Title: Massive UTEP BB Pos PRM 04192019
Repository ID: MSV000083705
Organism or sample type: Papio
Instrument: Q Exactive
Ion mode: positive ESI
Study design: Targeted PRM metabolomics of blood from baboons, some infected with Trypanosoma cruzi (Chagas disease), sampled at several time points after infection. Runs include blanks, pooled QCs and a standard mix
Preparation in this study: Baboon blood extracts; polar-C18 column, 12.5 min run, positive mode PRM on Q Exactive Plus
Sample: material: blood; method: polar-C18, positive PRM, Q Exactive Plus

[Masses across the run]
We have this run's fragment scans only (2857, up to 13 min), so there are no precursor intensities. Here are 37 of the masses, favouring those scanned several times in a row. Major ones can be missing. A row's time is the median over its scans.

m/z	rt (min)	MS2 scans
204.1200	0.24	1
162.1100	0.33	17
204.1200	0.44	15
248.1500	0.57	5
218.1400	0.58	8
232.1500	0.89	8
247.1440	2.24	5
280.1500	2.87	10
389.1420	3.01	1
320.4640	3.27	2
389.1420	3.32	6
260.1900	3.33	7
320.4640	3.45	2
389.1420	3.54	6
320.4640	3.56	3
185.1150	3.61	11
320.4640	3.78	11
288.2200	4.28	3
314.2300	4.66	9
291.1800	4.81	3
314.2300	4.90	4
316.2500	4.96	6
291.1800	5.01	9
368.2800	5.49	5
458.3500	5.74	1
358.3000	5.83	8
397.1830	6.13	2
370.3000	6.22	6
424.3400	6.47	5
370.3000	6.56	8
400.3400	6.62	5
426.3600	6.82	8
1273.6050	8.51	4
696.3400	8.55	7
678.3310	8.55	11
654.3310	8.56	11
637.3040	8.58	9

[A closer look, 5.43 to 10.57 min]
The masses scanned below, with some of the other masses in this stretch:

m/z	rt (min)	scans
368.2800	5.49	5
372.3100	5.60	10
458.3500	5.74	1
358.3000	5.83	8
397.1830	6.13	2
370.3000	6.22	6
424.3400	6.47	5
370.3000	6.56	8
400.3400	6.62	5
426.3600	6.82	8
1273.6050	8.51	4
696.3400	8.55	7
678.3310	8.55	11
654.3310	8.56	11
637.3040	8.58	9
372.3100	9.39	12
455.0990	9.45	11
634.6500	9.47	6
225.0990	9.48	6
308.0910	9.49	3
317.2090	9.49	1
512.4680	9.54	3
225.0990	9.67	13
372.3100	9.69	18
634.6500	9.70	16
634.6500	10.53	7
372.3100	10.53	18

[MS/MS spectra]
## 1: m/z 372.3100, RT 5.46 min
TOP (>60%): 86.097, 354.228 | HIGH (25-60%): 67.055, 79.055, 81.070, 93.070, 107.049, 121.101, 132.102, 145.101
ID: Best ion formula, uncertain: C21H42NO4+. This scan alone may not settle the call. (p = 0.85).
Peak assignments: 145.101: C11H13+; 132.102: C6H14NO2+; 121.101: C9H13+; 107.049: C7H7O+; 93.070: C7H9+; 86.097: C5H12N+; 81.070: C6H9+; 79.055: C6H7+; 67.055: C5H7+

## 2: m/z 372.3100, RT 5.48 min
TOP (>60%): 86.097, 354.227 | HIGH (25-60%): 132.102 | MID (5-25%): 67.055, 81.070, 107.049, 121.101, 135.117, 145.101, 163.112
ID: Best ion formula, uncertain: C21H42NO4+. This scan alone may not settle the call. (p = 0.83).
Peak assignments: 163.112: C11H15O+; 145.101: C11H13+; 135.117: C10H15+; 132.102: C6H14NO2+; 121.101: C9H13+; 107.049: C7H7O+; 86.097: C5H12N+; 81.070: C6H9+; 67.055: C5H7+

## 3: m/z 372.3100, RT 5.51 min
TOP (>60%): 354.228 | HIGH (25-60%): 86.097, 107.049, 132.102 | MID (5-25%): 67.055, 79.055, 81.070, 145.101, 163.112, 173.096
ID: Best ion formula, uncertain: C21H42NO4+. This scan alone may not settle the call. (p = 0.83).
Peak assignments: 173.096: C12H13O+; 163.112: C11H15O+; 145.101: C11H13+; 132.102: C6H14NO2+; 107.049: C7H7O+; 86.097: C5H12N+; 81.070: C6H9+; 79.055: C6H7+; 67.055: C5H7+

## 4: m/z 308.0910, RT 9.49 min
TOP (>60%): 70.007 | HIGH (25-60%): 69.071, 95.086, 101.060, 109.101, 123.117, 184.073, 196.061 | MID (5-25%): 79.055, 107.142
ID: Best ion formula, uncertain: C18H14NO4+. This scan alone may not settle the call.

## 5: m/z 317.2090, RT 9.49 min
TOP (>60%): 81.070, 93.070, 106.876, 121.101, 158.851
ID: Best ion formula, uncertain: C20H29O3+. The call may need more than this one scan. (p = 0.57).
Peak assignments: 121.101: C9H13+ loss of C11H16O3; 93.070: C7H9+; 81.070: C6H9+

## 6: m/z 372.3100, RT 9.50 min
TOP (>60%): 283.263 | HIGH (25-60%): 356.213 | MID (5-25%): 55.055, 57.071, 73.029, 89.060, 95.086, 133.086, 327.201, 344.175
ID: Best ion formula, uncertain: C21H42NO4+. This scan alone may not settle the call. (p = 0.70).
Peak assignments: 283.263: C18H35O2+ loss of C3H7NO2; 95.086: C7H11+; 73.029: C3H5O2+; 57.071: C4H9+; 55.055: C4H7+

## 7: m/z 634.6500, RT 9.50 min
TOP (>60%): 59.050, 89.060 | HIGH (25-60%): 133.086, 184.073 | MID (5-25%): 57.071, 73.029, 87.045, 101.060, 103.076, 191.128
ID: Small ions: 89.060 C4H9O2+, 87.045 C4H7O2+, 73.029 C3H5O2+, 59.050 C3H7O+, 57.071 C4H9+. Often a marker: 89.060 (polyethylene glycol unit); isomers are possible. No formula scored well. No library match.

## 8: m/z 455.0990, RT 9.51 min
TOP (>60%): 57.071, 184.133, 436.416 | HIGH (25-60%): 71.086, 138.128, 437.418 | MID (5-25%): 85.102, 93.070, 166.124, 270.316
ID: Small ions: 93.070 C7H9+, 85.102 C6H13+, 71.086 C5H11+, 57.071 C4H9+. No formula scored well. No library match.

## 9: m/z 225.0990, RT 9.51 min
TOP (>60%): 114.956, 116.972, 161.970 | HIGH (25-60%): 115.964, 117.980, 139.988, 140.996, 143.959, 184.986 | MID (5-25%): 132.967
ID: Reads as inorganic or metal-containing ion. This scan alone may not settle the call. (p = 0.78)

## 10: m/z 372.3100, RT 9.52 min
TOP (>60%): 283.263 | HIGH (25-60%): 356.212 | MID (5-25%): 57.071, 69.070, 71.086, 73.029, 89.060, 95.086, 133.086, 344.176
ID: Best ion formula, uncertain: C21H42NO4+. This scan alone may not settle the call. (p = 0.70).
Peak assignments: 283.263: C18H35O2+ loss of C3H7NO2; 95.086: C7H11+; 73.029: C3H5O2+; 71.086: C5H11+; 69.070: C5H9+; 57.071: C4H9+

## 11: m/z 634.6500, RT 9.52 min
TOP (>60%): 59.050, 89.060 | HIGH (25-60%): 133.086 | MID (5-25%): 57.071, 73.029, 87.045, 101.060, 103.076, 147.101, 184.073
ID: Small ions: 89.060 C4H9O2+, 87.045 C4H7O2+, 73.029 C3H5O2+, 59.050 C3H7O+, 57.071 C4H9+. Often a marker: 89.060 (polyethylene glycol unit); isomers are possible. No formula scored well. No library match.

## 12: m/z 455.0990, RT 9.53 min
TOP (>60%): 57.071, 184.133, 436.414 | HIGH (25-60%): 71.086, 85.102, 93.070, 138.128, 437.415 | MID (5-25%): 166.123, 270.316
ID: Small ions: 93.070 C7H9+, 85.102 C6H13+, 71.086 C5H11+, 57.071 C4H9+. No formula scored well. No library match.

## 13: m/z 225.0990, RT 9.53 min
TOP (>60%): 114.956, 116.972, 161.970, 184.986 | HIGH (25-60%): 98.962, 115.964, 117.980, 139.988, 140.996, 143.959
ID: Reads as inorganic or metal-containing ion. This scan alone may not settle the call. (p = 0.78)

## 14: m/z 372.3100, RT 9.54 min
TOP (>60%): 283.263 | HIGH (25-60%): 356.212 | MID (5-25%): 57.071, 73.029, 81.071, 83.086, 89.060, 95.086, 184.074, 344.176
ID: Best ion formula, uncertain: C21H42NO4+. This scan alone may not settle the call. (p = 0.70).
Peak assignments: 283.263: C18H35O2+ loss of C3H7NO2; 95.086: C7H11+; 83.086: C6H11+; 81.071: C6H9+; 73.029: C3H5O2+; 57.071: C4H9+

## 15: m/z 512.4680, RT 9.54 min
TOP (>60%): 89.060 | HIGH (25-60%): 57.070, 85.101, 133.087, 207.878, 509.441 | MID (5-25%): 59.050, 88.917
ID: Best ion formula, uncertain: C31H62NO4+. (p = 0.52).
Peak assignments: 85.101: C6H13+; 59.050: C3H7O+; 57.070: C4H9+

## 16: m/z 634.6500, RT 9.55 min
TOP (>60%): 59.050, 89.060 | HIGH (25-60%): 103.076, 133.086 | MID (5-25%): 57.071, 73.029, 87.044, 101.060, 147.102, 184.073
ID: Small ions: 89.060 C4H9O2+, 87.044 C4H7O2+, 73.029 C3H5O2+, 59.050 C3H7O+, 57.071 C4H9+. Often a marker: 89.060 (polyethylene glycol unit); isomers are possible. No formula scored well. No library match.

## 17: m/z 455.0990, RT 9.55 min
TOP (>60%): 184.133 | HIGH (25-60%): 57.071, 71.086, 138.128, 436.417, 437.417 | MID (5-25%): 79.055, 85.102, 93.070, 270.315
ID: Small ions: 138.128 C9H16N+, 93.070 C7H9+, 85.102 C6H13+, 79.055 C6H7+, 71.086 C5H11+, 57.071 C4H9+. No formula scored well. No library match.

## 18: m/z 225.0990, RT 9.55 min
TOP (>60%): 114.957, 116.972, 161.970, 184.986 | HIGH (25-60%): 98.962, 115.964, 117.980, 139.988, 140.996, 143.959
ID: Reads as inorganic or metal-containing ion. This scan alone may not settle the call. (p = 0.78)

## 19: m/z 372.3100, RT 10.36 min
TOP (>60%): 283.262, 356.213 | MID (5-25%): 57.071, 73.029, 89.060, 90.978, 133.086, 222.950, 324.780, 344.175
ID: Best ion formula, uncertain: C21H42NO4+. This scan alone may not settle the call. (p = 0.77).
Peak assignments: 283.262: C18H35O2+ loss of C3H7NO2; 73.029: C3H5O2+; 57.071: C4H9+

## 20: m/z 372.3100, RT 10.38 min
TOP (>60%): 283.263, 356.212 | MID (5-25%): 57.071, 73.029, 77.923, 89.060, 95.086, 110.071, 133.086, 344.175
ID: Best ion formula, uncertain: C21H42NO4+. This scan alone may not settle the call. (p = 0.76).
Peak assignments: 283.263: C18H35O2+ loss of C3H7NO2; 95.086: C7H11+; 73.029: C3H5O2+; 57.071: C4H9+

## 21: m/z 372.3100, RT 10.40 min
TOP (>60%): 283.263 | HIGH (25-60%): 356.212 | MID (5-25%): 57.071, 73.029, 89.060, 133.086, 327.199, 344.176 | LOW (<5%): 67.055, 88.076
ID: Best ion formula, uncertain: C21H42NO4+. This scan alone may not settle the call. (p = 0.77).
Peak assignments: 283.263: C18H35O2+ loss of C3H7NO2; 88.076: C4H10NO+; 73.029: C3H5O2+; 67.055: C5H7+; 57.071: C4H9+

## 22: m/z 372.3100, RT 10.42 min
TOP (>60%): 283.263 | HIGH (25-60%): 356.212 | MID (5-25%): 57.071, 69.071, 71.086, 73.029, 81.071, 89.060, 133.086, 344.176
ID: Best ion formula, uncertain: C21H42NO4+. This scan alone may not settle the call. (p = 0.83).
Peak assignments: 283.263: C18H35O2+ loss of C3H7NO2; 81.071: C6H9+; 73.029: C3H5O2+; 71.086: C5H11+; 69.071: C5H9+; 57.071: C4H9+

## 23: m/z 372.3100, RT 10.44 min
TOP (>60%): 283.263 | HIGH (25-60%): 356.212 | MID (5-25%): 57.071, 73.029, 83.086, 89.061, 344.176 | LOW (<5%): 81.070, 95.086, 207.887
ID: Best ion formula, uncertain: C21H42NO4+. This scan alone may not settle the call. (p = 0.85).
Peak assignments: 283.263: C18H35O2+ loss of C3H7NO2; 95.086: C7H11+; 83.086: C6H11+; 81.070: C6H9+; 73.029: C3H5O2+; 57.071: C4H9+

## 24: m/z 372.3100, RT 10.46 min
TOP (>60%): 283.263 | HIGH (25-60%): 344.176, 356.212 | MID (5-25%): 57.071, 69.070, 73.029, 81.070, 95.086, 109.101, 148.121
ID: Best ion formula, uncertain: C21H42NO4+. (p = 0.63).
Peak assignments: 283.263: C18H35O2+ loss of C3H7NO2; 109.101: C8H13+; 95.086: C7H11+; 81.070: C6H9+; 73.029: C3H5O2+; 69.070: C5H9+; 57.071: C4H9+

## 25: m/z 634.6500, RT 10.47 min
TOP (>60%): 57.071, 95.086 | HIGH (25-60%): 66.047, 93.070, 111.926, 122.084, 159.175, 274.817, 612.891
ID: Likely formula C42H80O2 ([M+NH4]+, ion C42H84NO2+). (p = 0.74).
Peak assignments: 159.175: C10H23O+; 95.086: C7H11+; 93.070: C7H9+; 57.071: C4H9+
Structure candidates for C42H80O2 [M+NH4]+, most likely first: [(Z)-hexacos-19-enyl] (Z)-hexadec-6-enoate, CCCCCCC=CCCCCCCCCCCCCCCCCCCOC(=O)CCCCC=CCCCCCCCCC (12%); [(Z)-tetracos-10-enyl] (Z)-octadec-6-enoate, CCCCCCCCCCCC=CCCCCC(=O)OCCCCCCCCCC=CCCCCCCCCCCCCC (5%); [(Z)-tetracos-17-enyl] (Z)-octadec-6-enoate, CCCCCCC=CCCCCCCCCCCCCCCCCOC(=O)CCCCC=CCCCCCCCCCCC (5%); [(Z)-tetracos-16-enyl] (Z)-octadec-6-enoate, CCCCCCCC=CCCCCCCCCCCCCCCCOC(=O)CCCCC=CCCCCCCCCCCC (5%); [(Z)-docos-13-enyl] (Z)-icos-11-enoate, CCCCCCCCC=CCCCCCCCCCCCCOC(=O)CCCCCCCCCC=CCCCCCCCC (4%); other (69%)

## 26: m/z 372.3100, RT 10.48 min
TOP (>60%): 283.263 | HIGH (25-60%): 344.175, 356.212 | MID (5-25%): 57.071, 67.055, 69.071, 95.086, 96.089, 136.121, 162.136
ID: Best ion formula, uncertain: C21H42NO4+. (p = 0.63).
Peak assignments: 283.263: C18H35O2+ loss of C3H7NO2; 95.086: C7H11+; 69.071: C5H9+; 67.055: C5H7+; 57.071: C4H9+

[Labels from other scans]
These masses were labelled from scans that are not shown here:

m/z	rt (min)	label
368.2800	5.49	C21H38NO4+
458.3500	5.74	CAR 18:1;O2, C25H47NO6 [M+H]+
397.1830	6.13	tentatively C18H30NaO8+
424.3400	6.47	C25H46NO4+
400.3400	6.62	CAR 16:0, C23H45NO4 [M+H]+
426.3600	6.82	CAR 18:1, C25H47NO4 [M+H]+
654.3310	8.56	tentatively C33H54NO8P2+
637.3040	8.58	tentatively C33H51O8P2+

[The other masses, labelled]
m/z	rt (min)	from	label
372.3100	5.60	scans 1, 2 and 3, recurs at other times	tentatively C21H42NO4+ (perhaps background, or a peak's tail)
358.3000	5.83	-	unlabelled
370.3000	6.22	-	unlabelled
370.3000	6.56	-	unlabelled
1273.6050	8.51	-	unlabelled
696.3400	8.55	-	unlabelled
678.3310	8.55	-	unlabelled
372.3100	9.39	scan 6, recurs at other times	tentatively C21H42NO4+ (perhaps background, or a peak's tail)
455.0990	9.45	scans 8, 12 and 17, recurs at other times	unlabelled (perhaps background, or a peak's tail)
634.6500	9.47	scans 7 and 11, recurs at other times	unlabelled (perhaps background, or a peak's tail)
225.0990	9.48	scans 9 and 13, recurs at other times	probably an inorganic or metal-containing ion (perhaps background, or a peak's tail)
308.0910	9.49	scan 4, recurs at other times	tentatively C18H14NO4+ (perhaps background, or a peak's tail)
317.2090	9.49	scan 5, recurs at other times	tentatively C20H29O3+ (perhaps background, or a peak's tail)
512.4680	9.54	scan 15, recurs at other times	tentatively C31H62NO4+ (perhaps background, or a peak's tail)
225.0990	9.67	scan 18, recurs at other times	probably an inorganic or metal-containing ion (perhaps background, or a peak's tail)
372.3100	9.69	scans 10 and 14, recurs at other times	tentatively C21H42NO4+ (perhaps background, or a peak's tail)
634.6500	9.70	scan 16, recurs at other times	unlabelled (perhaps background, or a peak's tail)
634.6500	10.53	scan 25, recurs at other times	probably C42H80O2 [M+NH4]+ (perhaps background, or a peak's tail)
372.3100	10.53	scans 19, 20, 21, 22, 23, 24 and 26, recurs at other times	tentatively C21H42NO4+ (perhaps background, or a peak's tail)